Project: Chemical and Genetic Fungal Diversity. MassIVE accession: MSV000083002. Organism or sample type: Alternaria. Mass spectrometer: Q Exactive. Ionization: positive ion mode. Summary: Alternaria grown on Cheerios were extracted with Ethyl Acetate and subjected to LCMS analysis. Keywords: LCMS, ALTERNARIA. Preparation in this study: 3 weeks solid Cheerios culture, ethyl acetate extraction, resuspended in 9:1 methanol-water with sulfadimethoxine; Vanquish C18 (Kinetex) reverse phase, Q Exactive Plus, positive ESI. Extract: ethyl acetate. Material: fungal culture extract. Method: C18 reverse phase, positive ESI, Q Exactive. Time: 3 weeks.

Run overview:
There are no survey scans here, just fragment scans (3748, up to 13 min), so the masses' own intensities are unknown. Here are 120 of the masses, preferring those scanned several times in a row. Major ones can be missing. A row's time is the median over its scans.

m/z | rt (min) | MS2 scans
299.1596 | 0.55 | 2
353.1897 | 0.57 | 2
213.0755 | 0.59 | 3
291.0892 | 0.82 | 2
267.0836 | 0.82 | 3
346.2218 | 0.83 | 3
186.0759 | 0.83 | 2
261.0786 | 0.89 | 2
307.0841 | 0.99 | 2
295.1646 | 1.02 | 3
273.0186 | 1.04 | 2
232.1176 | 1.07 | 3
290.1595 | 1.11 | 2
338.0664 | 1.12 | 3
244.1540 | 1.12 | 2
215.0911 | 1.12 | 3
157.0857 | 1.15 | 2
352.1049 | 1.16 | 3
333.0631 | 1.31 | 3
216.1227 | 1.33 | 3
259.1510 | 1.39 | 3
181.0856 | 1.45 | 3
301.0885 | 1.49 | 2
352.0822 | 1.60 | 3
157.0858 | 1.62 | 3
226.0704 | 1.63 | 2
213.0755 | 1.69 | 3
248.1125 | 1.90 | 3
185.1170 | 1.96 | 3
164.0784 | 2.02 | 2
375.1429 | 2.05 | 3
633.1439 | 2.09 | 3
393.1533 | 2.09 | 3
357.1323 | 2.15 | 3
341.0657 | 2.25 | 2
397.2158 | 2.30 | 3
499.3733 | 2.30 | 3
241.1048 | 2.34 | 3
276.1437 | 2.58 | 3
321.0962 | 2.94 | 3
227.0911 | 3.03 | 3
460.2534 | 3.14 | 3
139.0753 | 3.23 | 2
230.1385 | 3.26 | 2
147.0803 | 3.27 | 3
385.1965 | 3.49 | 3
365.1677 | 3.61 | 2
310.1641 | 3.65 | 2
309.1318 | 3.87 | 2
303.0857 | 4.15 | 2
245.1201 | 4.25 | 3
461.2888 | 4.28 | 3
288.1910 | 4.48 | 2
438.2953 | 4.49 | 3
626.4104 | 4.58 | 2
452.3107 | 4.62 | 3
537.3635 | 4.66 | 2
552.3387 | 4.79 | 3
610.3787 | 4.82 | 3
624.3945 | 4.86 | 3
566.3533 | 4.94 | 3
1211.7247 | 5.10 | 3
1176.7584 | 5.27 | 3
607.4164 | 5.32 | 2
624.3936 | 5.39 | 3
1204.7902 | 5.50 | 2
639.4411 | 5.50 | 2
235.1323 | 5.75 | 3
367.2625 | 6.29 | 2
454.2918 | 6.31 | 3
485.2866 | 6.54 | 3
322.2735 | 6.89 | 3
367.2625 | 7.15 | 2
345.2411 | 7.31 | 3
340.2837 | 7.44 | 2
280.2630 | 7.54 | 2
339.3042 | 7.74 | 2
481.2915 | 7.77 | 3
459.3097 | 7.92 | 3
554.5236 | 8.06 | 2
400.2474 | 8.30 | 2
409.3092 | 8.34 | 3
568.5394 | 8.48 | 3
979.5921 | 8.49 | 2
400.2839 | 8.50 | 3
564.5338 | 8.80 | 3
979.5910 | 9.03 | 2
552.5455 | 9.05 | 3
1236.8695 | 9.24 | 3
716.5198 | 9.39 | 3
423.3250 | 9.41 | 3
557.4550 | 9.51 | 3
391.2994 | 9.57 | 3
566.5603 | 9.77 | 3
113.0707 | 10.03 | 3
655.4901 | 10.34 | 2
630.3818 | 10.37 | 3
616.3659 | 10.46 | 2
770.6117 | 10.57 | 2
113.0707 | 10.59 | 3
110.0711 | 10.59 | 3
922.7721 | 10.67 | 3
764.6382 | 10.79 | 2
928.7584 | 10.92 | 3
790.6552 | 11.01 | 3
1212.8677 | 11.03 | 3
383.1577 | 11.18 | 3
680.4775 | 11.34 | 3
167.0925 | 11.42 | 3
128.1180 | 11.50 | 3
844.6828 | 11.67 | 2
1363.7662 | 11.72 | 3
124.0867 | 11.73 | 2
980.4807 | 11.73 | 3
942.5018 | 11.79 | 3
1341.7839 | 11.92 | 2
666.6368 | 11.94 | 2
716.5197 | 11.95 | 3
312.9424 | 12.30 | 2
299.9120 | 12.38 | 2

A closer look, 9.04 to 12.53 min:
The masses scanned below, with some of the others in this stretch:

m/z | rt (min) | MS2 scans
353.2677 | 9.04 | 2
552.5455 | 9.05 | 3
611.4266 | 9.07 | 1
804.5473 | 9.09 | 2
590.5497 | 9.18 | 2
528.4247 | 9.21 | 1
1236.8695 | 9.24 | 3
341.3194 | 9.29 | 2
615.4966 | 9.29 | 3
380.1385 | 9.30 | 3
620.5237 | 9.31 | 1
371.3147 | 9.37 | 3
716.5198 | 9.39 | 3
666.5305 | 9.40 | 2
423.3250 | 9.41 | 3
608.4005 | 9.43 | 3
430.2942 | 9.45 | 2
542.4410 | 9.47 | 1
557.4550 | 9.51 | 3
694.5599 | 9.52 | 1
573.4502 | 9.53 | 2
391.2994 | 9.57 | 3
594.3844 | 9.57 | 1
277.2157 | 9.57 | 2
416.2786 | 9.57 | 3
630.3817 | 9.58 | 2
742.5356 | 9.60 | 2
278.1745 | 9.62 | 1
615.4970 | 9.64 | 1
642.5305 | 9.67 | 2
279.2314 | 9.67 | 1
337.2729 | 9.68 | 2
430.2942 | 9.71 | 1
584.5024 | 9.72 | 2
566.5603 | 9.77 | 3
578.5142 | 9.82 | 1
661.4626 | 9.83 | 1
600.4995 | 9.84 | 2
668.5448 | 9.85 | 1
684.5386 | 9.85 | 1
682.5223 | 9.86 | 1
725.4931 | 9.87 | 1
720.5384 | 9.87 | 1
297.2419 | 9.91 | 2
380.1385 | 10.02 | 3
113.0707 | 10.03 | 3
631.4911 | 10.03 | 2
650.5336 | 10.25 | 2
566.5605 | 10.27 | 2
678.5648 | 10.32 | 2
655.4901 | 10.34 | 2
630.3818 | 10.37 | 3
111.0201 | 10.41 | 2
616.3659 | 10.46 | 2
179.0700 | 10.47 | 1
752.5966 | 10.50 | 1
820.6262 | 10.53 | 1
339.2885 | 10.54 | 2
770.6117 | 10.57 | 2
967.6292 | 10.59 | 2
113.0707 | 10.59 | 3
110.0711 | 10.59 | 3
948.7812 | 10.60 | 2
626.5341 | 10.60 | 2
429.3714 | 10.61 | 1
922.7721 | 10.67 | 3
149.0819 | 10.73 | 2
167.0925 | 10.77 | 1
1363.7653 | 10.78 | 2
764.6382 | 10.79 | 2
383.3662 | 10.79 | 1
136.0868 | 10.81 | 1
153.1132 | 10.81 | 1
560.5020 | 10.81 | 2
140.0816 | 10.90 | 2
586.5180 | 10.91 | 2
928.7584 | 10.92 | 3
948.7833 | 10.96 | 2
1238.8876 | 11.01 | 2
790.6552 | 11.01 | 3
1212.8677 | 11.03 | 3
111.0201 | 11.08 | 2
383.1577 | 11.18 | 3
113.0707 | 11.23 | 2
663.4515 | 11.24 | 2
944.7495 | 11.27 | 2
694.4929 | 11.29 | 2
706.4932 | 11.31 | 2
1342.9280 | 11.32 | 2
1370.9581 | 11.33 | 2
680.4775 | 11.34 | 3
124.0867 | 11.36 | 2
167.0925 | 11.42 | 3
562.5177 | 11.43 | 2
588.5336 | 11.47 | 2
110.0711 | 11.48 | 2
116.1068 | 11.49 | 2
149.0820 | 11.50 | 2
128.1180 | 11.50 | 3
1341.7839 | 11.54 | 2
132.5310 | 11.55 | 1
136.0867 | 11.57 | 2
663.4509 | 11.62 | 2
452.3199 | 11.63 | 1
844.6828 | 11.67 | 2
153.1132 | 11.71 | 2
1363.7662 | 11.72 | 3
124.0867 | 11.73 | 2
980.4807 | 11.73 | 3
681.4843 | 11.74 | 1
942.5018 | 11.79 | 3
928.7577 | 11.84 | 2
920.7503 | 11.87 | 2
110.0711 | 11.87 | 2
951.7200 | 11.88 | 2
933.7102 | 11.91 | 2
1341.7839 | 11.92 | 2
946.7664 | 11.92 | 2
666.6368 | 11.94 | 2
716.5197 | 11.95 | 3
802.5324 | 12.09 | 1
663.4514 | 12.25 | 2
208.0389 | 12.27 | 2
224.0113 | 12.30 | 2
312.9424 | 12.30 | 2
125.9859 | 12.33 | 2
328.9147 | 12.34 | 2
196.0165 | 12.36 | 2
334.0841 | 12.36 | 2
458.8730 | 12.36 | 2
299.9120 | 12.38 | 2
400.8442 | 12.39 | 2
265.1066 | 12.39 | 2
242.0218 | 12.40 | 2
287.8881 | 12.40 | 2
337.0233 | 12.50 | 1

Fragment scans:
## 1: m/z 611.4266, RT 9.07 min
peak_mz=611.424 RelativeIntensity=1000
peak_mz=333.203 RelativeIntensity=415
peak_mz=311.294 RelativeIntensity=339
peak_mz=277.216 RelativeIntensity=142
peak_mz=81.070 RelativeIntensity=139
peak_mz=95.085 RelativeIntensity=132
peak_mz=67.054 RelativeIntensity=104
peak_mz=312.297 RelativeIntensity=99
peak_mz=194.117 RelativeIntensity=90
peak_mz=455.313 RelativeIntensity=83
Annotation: Composition C36H60NaO6+; not identified further. Another ion of the same compound would help confirm this.

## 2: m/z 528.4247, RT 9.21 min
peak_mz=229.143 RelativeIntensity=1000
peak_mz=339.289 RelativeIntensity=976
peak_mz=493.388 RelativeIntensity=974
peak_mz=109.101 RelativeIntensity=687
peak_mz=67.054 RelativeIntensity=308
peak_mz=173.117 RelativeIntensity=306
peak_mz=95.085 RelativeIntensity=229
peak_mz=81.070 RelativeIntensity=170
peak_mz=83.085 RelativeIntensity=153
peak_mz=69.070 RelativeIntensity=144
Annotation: Composition C30H58NO6+; not identified further. Likely class: Glycerolipids.

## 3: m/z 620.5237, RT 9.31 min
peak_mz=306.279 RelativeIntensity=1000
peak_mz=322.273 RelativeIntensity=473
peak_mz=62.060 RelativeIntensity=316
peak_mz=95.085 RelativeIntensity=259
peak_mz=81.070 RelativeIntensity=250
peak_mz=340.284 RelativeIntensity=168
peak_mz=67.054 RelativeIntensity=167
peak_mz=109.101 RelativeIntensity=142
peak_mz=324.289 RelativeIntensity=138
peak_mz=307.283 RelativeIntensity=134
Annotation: Composition C38H70NO5+; not identified further.

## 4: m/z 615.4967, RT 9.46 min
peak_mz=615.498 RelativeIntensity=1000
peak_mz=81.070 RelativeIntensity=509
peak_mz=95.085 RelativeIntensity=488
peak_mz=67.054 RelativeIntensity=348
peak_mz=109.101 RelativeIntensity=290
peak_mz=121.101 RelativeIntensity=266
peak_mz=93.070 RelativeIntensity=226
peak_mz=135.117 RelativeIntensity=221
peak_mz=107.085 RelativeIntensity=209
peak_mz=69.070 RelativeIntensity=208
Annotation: Composition C39H67O5+; not identified further. Likely class: Glycerolipids.

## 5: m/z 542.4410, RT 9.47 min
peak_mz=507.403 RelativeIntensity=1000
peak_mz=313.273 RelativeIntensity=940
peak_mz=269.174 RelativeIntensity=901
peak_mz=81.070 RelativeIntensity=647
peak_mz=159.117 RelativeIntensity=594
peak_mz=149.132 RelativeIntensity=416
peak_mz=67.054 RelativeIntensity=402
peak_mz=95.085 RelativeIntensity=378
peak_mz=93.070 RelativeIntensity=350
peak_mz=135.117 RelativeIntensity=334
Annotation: Neutral losses: H2O + NH3 to 507.403. Tentative composition C31H60NO6+.

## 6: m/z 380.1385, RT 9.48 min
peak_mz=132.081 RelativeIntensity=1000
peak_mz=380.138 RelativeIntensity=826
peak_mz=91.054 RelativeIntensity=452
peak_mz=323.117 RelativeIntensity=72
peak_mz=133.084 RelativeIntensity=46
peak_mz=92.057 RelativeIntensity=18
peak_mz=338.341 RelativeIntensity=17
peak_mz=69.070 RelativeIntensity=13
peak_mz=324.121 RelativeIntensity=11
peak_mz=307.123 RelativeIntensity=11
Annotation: Composition C24H18N3O2+; not identified further.

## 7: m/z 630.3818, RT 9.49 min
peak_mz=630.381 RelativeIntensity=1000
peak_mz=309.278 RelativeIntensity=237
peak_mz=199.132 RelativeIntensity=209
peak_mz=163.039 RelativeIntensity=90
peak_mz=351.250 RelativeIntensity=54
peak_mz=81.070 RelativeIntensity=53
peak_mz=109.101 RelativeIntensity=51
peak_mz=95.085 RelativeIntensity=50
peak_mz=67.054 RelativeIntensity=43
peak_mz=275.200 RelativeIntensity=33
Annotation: Ion C31H53N5NaO7+, likely [M+Na]+ of C31H53N5O7; structure open. Another ion of the same compound would help confirm this.

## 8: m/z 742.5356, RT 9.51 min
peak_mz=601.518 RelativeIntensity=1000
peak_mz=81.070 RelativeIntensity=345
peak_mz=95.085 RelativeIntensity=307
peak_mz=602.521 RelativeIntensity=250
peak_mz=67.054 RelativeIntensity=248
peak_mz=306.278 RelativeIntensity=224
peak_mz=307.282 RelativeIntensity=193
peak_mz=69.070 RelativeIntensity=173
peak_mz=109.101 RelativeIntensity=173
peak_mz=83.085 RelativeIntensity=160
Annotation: PE 36:3, C41H76NO8P, [M+H]+; phosphatidylethanolamine by its class-specific fragments.

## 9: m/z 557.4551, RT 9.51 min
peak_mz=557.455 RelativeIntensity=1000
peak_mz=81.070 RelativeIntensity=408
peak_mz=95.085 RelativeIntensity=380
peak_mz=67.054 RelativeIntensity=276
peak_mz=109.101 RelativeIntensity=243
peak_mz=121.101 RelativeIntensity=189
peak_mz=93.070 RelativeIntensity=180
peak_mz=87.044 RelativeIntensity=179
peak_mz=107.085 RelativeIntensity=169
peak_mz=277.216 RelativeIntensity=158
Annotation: Composition C36H61O4+; not identified further.

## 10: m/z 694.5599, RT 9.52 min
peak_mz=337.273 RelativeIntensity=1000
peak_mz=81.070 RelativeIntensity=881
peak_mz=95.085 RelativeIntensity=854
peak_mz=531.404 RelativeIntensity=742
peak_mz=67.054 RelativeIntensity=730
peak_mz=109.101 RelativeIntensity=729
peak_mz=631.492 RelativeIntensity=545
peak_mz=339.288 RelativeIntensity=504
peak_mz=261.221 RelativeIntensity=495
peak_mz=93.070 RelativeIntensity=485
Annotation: Best formula C41H75NO7 as [M+H]+; not identified further.

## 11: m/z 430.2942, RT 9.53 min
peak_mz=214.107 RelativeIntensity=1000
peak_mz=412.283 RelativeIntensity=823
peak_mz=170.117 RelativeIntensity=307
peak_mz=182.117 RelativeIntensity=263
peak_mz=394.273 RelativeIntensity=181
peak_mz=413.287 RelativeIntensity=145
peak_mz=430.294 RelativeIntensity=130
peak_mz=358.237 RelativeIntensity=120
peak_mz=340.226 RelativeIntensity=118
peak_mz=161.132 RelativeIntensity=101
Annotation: C26H39NO4, [M+H]+, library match (level 2). SMILES Oc1c(C(=O)C2C3C(C)CC(C)CC3C=CC2C2(C)OC2C)c(O)n(C)c1C(C)CC No standard was run, so an isomer is possible.

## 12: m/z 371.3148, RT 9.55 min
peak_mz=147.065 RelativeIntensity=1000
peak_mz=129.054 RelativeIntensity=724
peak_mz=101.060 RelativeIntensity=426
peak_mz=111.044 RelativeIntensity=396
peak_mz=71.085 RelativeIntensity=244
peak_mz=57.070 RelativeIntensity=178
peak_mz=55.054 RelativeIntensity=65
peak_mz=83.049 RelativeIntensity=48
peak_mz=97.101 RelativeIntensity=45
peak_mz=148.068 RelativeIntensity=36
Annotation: [M+H]+ of Di(2-ethylhexyl) adipate (C22H42O4); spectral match. CCCCC(CC)COC(=O)CCCCC(=O)OCC(CC)CCCC

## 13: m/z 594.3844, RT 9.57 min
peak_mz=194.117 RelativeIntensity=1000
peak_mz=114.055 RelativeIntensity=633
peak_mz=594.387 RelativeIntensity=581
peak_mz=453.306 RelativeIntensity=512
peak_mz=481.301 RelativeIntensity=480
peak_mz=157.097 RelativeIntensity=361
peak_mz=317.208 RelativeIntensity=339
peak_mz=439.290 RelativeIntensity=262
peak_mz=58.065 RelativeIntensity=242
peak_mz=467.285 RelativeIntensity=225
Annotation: Ion C30H52N5O7+, likely [M+H]+ of C30H51N5O7; structure open. Likely class: Peptidomimetics.
Candidates for C30H51N5O7 [M+H]+, with the chance of each:
Destruxin B, CCC(C)C1N=C(O)C2CCCN2C(=O)C(CC(C)C)OC(=O)CCN=C(O)C(C)N(C)C(=O)C(C(C)C)N(C)C1=O (0.10)
Bursaphelocide-B, CCC(C)C1N=C(O)C2CCCN2C(=O)C(C(C)CC)OC(=O)CCN=C(O)C(C)N(C)C(=O)C(C(C)C)N(C)C1=O (0.05)
not listed (0.85)

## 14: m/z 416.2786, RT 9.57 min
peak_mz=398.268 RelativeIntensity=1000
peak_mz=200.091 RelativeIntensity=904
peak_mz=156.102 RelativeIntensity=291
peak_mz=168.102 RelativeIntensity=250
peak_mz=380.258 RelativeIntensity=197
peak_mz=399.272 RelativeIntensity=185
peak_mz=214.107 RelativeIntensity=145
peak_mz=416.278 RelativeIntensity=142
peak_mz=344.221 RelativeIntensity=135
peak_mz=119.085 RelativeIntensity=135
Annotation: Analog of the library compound (CCC(C)c1c(O)c(C(=O)C2C3C(C)CC(C)CC3C=CC2C2(C)OC2C)c(O)n1C); mass difference -14.0157, -CH2. That gives C25H37NO4 ([M+H]+). Likely change: one CH2 fewer (demethylated form or lower homolog). The scaffold is a hypothesis.

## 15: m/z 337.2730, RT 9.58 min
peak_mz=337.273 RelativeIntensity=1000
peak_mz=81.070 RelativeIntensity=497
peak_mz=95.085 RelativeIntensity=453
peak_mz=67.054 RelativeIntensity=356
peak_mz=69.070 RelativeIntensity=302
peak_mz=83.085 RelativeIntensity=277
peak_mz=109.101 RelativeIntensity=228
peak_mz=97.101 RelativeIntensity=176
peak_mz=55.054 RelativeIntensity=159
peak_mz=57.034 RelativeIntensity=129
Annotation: Composition C21H37O3+; not identified further.

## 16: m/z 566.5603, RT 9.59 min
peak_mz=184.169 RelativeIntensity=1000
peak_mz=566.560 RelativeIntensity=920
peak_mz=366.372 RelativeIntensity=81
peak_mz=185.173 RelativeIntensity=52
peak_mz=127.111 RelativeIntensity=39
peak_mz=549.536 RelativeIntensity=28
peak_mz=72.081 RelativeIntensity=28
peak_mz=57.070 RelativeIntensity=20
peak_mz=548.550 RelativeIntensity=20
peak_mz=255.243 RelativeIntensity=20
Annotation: Ion C35H72N3O2+, likely [M+H]+ of C35H71N3O2; structure open.
Candidates for C35H71N3O2 [M+H]+, with the chance of each:
CCCCCCCCCCCCCCCCCCCC(=O)NCCCCNCCCNC(=O)CCCCCCC (in silico) (0.14)
not listed (0.86)

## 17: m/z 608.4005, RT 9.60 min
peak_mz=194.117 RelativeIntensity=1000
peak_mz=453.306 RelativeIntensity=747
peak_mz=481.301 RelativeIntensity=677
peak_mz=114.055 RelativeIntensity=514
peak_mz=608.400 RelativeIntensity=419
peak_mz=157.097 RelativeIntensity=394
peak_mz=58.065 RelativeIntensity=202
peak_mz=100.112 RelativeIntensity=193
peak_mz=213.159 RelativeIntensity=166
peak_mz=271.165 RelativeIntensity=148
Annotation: Ion C31H54N5O7+, likely [M+H]+ of C31H53N5O7; structure open.
Candidates for C31H53N5O7 [M+H]+, with the chance of each:
CCC(C)C1NC(=O)C2CCCN2C(=O)C(C(C)CC)OC(=O)CCNC(=O)C(C)N(C)C(=O)C(C(C)CC)N(C)C1=O (0.07)
CCC(C)C1N=C(O)C2CCCN2C(=O)C(CC(C)C)OC(=O)CCN=C(O)C(C)N(C)C(=O)C(C(C)CC)N(C)C1=O (0.06)
not listed (0.87)

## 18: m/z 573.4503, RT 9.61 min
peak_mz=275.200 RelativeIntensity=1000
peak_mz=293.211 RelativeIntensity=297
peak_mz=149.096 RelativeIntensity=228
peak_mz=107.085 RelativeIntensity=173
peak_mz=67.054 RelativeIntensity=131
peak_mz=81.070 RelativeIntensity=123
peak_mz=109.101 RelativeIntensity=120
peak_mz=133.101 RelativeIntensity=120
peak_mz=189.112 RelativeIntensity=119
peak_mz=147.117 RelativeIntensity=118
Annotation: Tentative composition C36H61O5+. Another ion of the same compound would help confirm this.

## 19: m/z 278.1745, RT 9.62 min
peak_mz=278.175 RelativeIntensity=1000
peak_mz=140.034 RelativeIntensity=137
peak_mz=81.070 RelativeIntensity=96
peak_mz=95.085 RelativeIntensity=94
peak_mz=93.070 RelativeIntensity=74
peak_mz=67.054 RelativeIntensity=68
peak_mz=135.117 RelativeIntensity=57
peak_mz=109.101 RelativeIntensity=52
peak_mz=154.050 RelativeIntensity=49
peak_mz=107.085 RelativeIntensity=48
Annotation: Ion C16H24NO3+, likely [M+H]+ of C16H23NO3; structure open.
Candidates for C16H23NO3 [M+H]+, with the chance of each:
Cordypyridone B, C=CC1(C)CC(C)CC(C)C1c1c(O)ccn(O)c1=O (0.18)
CC1CC(C)C2c3c(ccn(O)c3=O)OC(C)C2(C)C1 (0.08)
Asperpyridone A, COn1ccc2c(c1=O)C1C(C)CC(C)CC1C(C)O2 (0.04)
Hypocrellutin A, CC1CC(C)C2c3c(ccn(O)c3=O)OC(C)(C1)C2C (0.04)
Methyl pyridoxatin, C=CC1CC(C)CC(C)C1c1c(O)ccn(OC)c1=O (0.03)
not listed (0.63)

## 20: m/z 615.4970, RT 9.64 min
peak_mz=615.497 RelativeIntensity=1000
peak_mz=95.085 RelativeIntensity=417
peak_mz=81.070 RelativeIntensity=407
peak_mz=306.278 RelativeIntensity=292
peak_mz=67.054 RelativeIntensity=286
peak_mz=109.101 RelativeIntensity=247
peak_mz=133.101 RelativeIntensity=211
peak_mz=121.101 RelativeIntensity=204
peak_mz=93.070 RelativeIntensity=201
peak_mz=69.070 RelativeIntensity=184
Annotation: Ion C39H67O5+, likely [M+H]+ of C39H66O5; structure open.

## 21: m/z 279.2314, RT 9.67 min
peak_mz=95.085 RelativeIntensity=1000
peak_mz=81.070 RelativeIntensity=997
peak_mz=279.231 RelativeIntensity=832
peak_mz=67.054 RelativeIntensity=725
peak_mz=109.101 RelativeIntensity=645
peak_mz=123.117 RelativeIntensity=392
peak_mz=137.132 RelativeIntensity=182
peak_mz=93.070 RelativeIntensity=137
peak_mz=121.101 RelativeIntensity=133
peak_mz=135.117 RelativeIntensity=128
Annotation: Composition C18H31O2+; not identified further. Likely class: Fatty Acyls.

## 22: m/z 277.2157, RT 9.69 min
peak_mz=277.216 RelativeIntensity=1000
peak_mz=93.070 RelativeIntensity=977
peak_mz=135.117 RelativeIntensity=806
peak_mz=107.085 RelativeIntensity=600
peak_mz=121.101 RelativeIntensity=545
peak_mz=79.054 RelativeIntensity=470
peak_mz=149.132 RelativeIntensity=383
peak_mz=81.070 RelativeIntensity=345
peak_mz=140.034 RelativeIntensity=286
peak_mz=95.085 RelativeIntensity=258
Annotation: Composition C18H29O2+; not identified further.

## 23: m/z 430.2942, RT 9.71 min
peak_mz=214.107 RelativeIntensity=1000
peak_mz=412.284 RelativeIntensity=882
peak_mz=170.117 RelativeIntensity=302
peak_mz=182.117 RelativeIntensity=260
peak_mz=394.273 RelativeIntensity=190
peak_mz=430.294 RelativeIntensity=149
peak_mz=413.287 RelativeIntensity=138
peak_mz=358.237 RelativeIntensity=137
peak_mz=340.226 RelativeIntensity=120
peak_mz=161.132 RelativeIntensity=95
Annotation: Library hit: CCC(C)c1c(O)c(C(=O)C2C3C(C)CC(C)CC3C=CC2C2(C)OC2C)c(O)n1C; C26H39NO4; [M+H]+.

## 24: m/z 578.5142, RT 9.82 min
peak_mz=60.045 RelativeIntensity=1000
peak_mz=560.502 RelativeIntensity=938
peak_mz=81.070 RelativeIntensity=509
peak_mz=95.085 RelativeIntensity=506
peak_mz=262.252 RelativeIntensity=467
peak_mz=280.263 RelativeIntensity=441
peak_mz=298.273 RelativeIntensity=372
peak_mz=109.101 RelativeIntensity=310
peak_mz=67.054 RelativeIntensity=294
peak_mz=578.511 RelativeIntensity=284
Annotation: Tentative composition C36H68NO4+.

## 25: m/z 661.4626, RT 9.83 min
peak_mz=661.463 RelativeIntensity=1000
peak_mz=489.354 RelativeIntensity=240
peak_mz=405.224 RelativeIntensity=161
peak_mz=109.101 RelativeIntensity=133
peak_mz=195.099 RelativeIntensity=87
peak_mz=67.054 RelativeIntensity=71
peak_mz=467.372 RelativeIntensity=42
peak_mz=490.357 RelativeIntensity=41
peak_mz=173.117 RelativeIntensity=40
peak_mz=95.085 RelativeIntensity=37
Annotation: Tentative composition C37H66NaO8+.

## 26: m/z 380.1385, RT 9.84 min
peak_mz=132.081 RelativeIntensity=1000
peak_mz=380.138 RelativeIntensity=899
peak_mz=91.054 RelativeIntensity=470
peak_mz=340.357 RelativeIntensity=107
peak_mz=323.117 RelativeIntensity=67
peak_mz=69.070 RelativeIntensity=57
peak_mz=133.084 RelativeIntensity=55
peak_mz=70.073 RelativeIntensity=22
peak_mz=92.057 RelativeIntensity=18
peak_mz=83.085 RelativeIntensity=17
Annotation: Likely Benzomalvin B, CN1C(=O)c2ccccc2-n2c(nc3ccccc3c2=O)C1=Cc1ccccc1 (C24H17N3O2, [M+H]+). Likely class: Pyrimidodiazepines.
Candidates for C24H17N3O2 [M+H]+, with the chance of each:
Benzomalvin B, CN1C(=O)c2ccccc2-n2c(nc3ccccc3c2=O)C1=Cc1ccccc1 (0.73)
not listed (0.27)

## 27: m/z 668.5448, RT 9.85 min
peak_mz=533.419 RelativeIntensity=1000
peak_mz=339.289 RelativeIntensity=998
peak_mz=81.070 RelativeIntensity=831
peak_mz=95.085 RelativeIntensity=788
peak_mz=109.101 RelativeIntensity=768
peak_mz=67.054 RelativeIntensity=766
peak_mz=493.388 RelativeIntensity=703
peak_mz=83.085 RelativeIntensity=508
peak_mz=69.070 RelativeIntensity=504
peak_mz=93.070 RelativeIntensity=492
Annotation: Tentative composition C39H74NO7+.

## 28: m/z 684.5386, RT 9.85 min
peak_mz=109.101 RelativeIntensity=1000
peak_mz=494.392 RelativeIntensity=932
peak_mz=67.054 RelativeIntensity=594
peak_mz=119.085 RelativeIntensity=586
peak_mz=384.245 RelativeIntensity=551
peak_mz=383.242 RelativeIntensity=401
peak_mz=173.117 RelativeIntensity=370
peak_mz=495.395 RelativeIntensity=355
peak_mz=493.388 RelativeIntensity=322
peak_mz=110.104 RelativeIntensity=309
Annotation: Tentative composition C39H74NO8+.

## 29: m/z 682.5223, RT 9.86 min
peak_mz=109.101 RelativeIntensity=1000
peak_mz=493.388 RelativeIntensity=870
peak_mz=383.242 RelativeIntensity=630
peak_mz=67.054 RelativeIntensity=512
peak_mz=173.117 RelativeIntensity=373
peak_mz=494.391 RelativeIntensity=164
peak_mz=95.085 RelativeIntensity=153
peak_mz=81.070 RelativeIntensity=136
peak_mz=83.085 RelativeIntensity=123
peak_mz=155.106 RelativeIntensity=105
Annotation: Tentative composition C39H72NO8+.

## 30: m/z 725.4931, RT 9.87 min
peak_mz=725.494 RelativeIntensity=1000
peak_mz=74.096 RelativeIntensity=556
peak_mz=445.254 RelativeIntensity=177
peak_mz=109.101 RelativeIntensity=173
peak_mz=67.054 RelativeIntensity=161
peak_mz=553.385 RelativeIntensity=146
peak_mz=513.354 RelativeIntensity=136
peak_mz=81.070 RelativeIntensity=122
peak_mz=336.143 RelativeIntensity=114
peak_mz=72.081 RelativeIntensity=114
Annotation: Tentative composition C42H70NaO8+. Another ion of the same compound would help confirm this.

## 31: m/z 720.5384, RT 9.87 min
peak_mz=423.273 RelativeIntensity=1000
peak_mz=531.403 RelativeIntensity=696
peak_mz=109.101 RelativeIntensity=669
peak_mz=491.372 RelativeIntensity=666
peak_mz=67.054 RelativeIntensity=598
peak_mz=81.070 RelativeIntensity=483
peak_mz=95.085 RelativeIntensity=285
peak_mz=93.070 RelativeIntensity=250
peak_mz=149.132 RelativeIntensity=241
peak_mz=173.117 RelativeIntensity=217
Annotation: Ion C42H74NO8+, likely [M+NH4]+ of C42H70O8; structure open.

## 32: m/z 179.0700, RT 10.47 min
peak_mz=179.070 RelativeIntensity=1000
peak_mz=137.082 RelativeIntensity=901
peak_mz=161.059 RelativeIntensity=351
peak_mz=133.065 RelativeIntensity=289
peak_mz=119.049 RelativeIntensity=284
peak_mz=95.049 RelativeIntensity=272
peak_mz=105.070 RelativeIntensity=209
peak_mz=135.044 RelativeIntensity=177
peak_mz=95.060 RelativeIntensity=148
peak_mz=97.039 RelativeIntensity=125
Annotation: Neutral losses: H2O to 161.059, CH2O2 to 133.065, C2H4O2 to 119.049, C2H2O3 to 105.070. Ion C10H11O3+, likely [M+H]+ of C10H10O3; structure open.

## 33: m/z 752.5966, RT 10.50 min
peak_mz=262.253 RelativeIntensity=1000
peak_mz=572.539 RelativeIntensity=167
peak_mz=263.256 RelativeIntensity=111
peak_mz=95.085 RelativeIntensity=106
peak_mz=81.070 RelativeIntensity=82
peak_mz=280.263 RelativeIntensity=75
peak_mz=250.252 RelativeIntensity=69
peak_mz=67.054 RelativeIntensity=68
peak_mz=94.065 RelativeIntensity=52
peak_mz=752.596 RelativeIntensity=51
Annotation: Low-mass fragments fit 95.085 C7H11+, 94.065 C6H8N+, 81.070 C6H9+, 67.054 C5H7+. Formula candidates: C51H78NO3+ 0.78.

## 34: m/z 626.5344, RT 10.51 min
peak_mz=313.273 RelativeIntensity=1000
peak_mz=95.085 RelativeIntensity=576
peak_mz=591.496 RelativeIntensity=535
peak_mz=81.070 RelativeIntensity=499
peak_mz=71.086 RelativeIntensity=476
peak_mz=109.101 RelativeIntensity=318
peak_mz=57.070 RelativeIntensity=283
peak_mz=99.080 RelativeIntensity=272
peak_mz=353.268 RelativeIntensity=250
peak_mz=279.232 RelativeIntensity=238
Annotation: Ion C37H72NO6+, likely [M+NH4]+ of C37H68O6; structure open.

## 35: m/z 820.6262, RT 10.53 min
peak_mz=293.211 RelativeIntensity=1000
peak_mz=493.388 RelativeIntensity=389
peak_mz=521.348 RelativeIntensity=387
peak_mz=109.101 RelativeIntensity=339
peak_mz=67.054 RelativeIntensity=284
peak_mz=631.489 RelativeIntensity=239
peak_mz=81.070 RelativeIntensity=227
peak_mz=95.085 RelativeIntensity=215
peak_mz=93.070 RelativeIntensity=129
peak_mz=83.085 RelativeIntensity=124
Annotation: Low-mass fragments fit 109.101 C8H13+, 95.085 C7H11+, 93.070 C7H9+, 81.070 C6H9+, 67.054 C5H7+.

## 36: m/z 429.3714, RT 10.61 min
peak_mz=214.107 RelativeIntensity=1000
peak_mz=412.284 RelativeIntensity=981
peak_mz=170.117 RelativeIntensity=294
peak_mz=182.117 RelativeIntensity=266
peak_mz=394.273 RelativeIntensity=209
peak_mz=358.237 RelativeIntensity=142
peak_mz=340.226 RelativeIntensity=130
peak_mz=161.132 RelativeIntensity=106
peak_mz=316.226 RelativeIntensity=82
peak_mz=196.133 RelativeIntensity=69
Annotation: Composition C29H49O2+; not identified further. This scan alone may not settle the call. Much of the strong signal is not assigned to this ion.

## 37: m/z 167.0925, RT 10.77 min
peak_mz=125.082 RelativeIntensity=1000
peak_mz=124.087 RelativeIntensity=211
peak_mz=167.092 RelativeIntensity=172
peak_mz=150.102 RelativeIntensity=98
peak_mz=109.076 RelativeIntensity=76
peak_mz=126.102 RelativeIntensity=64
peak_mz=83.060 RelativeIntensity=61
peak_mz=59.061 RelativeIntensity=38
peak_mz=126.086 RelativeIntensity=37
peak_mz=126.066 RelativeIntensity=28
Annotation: Ion C7H11N4O+, likely [M+H]+ of C7H10N4O; structure open.
Candidates for C7H10N4O [M+H]+, with the chance of each:
CC(=O)Nc1nc(C)nc(C)n1 (in silico) (0.06)
CC(=O)Nc1nnc(C)c(C)n1 (in silico) (0.05)
N-[6-(methylamino)pyrimidin-4-yl]acetamide, CNc1cc(NC(C)=O)ncn1 (0.04)
not listed (0.85)

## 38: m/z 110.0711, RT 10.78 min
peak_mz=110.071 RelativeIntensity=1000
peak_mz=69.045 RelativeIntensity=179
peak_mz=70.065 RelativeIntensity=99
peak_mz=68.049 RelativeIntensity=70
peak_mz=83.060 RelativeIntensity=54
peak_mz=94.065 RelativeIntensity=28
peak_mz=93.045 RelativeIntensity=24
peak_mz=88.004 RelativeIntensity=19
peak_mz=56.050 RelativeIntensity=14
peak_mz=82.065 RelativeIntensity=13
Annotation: Composition C5H8N3+; not identified further.

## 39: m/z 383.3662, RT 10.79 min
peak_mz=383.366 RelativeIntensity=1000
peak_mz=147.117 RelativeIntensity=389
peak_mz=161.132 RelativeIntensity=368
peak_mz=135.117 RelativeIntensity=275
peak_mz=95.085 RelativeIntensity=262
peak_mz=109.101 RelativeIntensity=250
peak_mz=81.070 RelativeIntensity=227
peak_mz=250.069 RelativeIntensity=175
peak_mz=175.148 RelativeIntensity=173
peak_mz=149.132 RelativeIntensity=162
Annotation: Composition C28H47+; not identified further.
Candidates, with the chance of each:
Campesterol, CC(C)C(C)CCC(C)C1CCC2C3CC=C4CC(O)CCC4(C)C3CCC12C as [M+H-H2O]+ (0.26)
6alpha-hydroxycampestanol, CC(C)C(C)CCC(C)C1CCC2C3CC(O)C4CC(O)CCC4(C)C3CCC12C as [M+H-2H2O]+ (0.04)
not listed (0.70)

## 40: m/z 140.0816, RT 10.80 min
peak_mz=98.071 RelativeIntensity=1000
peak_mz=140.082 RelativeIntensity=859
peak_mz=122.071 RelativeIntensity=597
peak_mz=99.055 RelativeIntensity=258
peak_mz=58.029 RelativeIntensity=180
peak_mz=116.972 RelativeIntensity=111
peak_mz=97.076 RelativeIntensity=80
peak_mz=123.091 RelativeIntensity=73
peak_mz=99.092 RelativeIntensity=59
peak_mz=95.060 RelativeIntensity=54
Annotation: Ion C6H10N3O+, likely [M+H]+ of C6H9N3O; structure open.

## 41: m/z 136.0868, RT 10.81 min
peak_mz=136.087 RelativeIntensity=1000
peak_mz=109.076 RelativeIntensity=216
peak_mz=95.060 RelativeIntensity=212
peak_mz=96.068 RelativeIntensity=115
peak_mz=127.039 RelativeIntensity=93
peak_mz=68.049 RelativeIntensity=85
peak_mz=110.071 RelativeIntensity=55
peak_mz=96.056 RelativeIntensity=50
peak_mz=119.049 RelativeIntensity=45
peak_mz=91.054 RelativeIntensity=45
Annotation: Composition C7H10N3+; not identified further.

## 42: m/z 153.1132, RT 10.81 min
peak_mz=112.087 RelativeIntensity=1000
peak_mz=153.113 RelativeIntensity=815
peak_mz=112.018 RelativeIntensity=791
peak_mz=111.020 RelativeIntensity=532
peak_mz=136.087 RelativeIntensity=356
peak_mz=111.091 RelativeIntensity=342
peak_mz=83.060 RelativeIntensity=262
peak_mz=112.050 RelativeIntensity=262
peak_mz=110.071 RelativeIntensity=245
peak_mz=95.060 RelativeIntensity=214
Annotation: Composition C7H13N4+; not identified further.

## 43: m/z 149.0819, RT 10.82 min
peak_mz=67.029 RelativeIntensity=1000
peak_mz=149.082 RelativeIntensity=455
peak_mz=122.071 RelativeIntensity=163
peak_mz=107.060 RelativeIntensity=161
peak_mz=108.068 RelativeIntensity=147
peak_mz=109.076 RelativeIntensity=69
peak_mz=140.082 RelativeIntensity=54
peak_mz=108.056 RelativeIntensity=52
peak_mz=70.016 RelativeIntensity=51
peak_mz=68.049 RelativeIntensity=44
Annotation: Composition C7H9N4+; not identified further.

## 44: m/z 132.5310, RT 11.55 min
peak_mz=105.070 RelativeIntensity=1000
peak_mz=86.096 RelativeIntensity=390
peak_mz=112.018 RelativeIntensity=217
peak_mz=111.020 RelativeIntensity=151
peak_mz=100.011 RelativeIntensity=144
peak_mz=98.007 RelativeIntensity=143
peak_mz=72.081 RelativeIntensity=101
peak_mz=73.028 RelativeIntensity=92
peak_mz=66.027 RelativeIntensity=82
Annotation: No annotation.

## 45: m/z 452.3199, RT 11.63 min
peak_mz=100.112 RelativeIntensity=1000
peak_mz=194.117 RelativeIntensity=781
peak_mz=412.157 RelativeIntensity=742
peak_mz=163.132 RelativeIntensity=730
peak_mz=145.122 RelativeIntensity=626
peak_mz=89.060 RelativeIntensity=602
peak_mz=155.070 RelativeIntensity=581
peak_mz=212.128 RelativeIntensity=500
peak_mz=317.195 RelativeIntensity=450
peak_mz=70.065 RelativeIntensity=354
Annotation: Composition C22H46NO8+; not identified further.

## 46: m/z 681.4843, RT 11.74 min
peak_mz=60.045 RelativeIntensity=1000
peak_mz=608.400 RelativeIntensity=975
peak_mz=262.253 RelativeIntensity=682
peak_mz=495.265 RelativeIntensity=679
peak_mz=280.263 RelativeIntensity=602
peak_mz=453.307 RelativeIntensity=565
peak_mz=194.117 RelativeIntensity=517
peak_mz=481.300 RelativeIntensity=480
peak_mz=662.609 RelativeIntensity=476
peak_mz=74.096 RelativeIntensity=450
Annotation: Low-mass fragments fit 74.096 C4H12N+, 60.045 C2H6NO+.

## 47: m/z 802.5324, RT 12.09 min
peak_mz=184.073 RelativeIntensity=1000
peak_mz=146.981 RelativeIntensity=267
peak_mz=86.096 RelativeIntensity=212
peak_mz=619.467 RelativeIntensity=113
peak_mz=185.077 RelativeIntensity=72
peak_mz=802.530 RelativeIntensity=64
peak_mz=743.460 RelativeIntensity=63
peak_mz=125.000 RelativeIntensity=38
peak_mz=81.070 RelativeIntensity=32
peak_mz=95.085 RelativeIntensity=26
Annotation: Composition C44H78NNaO8P+; not identified further.

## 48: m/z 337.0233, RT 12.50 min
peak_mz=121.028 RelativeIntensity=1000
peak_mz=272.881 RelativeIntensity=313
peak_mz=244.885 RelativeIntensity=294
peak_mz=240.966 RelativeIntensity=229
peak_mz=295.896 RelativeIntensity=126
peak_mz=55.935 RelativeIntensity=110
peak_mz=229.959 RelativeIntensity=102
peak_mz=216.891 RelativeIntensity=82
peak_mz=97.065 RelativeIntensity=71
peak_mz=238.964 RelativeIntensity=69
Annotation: Likely inorganic or metal-containing ion.

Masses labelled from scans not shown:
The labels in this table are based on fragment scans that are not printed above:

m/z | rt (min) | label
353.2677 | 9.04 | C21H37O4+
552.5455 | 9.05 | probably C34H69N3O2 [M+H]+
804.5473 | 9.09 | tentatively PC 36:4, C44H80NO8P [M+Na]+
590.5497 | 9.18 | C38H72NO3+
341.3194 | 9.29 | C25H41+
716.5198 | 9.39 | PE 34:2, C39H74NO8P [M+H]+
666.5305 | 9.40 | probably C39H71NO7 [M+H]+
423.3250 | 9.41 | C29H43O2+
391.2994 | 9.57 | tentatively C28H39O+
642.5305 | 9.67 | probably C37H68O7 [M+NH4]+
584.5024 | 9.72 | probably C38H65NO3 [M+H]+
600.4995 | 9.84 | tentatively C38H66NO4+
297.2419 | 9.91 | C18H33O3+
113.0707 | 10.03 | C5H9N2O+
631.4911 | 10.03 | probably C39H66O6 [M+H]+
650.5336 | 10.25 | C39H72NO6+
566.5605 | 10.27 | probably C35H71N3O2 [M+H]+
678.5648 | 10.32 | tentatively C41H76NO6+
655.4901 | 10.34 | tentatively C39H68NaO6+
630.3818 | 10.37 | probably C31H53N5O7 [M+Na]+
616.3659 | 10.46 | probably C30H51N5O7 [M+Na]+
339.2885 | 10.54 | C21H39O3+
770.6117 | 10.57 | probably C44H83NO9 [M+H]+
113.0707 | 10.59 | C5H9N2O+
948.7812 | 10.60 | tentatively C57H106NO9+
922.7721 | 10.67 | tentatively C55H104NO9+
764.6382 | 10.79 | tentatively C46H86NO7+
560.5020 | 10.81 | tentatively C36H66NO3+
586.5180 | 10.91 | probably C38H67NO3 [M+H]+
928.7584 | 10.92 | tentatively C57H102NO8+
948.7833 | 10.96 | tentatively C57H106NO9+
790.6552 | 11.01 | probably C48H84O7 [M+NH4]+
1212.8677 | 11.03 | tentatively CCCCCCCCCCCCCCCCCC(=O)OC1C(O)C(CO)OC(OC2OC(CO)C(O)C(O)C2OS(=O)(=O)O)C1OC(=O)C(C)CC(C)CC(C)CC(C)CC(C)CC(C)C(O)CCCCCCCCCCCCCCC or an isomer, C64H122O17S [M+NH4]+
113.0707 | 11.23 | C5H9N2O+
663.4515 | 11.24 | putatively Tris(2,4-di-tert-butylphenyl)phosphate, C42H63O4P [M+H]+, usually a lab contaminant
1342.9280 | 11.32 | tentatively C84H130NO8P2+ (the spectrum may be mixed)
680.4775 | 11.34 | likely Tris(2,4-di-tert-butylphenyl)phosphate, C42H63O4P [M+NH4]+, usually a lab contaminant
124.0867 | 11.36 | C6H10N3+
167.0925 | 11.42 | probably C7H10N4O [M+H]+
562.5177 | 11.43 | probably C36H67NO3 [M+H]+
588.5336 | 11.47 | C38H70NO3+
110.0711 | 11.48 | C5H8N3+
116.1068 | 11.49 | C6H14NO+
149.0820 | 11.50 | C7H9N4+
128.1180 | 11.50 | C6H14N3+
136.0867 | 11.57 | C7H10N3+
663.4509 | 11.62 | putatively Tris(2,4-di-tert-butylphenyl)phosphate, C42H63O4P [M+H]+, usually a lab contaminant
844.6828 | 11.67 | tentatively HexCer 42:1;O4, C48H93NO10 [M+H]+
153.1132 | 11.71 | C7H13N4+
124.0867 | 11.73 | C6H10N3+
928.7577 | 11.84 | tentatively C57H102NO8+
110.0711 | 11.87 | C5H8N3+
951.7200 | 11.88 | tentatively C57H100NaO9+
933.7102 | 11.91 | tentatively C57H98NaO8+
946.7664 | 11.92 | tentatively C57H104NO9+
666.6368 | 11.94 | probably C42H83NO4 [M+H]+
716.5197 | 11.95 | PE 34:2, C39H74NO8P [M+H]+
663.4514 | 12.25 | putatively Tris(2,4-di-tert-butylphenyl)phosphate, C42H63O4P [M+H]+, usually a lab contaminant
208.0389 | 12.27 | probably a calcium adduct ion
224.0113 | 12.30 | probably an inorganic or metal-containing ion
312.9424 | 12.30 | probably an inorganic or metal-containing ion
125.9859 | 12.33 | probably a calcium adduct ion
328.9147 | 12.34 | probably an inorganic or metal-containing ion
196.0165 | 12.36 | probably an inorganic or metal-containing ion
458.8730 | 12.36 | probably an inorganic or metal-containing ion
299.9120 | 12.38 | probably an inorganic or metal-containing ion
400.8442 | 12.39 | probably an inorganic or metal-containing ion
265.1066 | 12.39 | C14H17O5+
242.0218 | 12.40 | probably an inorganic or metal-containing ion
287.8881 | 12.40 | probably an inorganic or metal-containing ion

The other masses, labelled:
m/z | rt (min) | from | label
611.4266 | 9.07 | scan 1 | probably C36H60NaO6+
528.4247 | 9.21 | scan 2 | C30H58NO6+
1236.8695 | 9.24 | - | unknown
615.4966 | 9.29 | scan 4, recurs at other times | C39H67O5+ (perhaps background, or a peak's tail)
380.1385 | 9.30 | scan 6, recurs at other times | C24H18N3O2+ (perhaps background, or a peak's tail)
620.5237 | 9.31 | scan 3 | C38H70NO5+
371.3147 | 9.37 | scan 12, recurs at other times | putatively Di(2-ethylhexyl) adipate, C22H42O4 [M+H]+, usually a lab contaminant (perhaps background, or a peak's tail)
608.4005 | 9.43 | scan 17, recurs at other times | probably C31H53N5O7 [M+H]+ (perhaps background, or a peak's tail)
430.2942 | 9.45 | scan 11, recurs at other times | putatively CCC(C)c1c(O)c(C(=O)C2C3C(C)CC(C)CC3C=CC2C2(C)OC2C)c(O)n1C, C26H39NO4 [M+H]+ (perhaps background, or a peak's tail)
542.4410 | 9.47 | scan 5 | tentatively C31H60NO6+
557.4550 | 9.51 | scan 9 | C36H61O4+
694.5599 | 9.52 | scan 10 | probably C41H75NO7 [M+H]+
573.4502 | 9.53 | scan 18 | tentatively C36H61O5+
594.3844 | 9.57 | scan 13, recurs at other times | probably C30H51N5O7 [M+H]+ (perhaps background, or a peak's tail)
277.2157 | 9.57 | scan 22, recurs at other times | C18H29O2+ (perhaps background, or a peak's tail)
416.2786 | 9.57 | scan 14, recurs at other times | probably C25H37NO4 [M+H]+ (perhaps background, or a peak's tail)
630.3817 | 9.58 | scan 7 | probably C31H53N5O7 [M+Na]+
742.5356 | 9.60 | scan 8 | PE 36:3, C41H76NO8P [M+H]+
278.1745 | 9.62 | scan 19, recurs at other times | probably C16H23NO3 [M+H]+ (perhaps background, or a peak's tail)
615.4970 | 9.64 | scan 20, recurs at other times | probably C39H66O5 [M+H]+ (perhaps background, or a peak's tail)
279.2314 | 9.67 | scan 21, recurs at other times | C18H31O2+ (perhaps background, or a peak's tail)
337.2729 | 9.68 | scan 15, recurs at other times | C21H37O3+ (perhaps background, or a peak's tail)
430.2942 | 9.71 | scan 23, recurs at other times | putatively CCC(C)c1c(O)c(C(=O)C2C3C(C)CC(C)CC3C=CC2C2(C)OC2C)c(O)n1C, C26H39NO4 [M+H]+ (perhaps background, or a peak's tail)
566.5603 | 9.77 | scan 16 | probably C35H71N3O2 [M+H]+
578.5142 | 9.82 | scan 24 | tentatively C36H68NO4+
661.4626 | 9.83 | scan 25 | tentatively C37H66NaO8+
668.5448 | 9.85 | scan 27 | tentatively C39H74NO7+
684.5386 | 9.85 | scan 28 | tentatively C39H74NO8+
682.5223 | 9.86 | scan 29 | tentatively C39H72NO8+
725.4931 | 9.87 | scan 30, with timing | probably [M+Na]+ of the molecule that gives 720.5384 (C42H70O8)
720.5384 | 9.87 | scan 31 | probably C42H70O8 [M+NH4]+
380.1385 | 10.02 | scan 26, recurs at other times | likely Benzomalvin B, C24H17N3O2 [M+H]+ (perhaps background, or a peak's tail)
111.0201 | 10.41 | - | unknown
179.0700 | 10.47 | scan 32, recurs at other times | probably C10H10O3 [M+H]+ (perhaps background, or a peak's tail)
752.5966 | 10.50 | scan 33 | unknown
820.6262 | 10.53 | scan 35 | unknown
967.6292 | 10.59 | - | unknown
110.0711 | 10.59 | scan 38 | C5H8N3+
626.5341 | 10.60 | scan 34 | probably C37H68O6 [M+NH4]+
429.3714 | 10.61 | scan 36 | probably C29H49O2+ (the spectrum may be mixed)
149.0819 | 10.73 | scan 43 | C7H9N4+
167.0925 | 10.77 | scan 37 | probably C7H10N4O [M+H]+
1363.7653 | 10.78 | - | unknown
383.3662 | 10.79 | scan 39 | C28H47+
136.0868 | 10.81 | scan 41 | C7H10N3+
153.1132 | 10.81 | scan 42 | C7H13N4+
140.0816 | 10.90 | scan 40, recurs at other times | probably C6H9N3O [M+H]+ (perhaps background, or a peak's tail)
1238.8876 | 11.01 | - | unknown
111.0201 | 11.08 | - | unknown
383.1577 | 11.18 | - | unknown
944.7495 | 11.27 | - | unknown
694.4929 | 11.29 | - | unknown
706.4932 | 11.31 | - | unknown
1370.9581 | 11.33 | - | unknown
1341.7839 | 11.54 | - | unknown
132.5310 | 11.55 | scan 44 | unknown
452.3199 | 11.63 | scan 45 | C22H46NO8+
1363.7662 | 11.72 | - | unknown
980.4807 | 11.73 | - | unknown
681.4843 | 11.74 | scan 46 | unknown
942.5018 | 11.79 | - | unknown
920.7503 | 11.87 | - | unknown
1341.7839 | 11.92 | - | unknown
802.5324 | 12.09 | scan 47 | C44H78NNaO8P+
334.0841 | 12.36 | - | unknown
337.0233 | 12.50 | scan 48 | probably an inorganic or metal-containing ion

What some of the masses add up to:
- At 9.87 min, 2 masses probably come from one molecule, C42H70O8: 720.5384 [M+NH4]+ and 725.4931 [M+Na]+.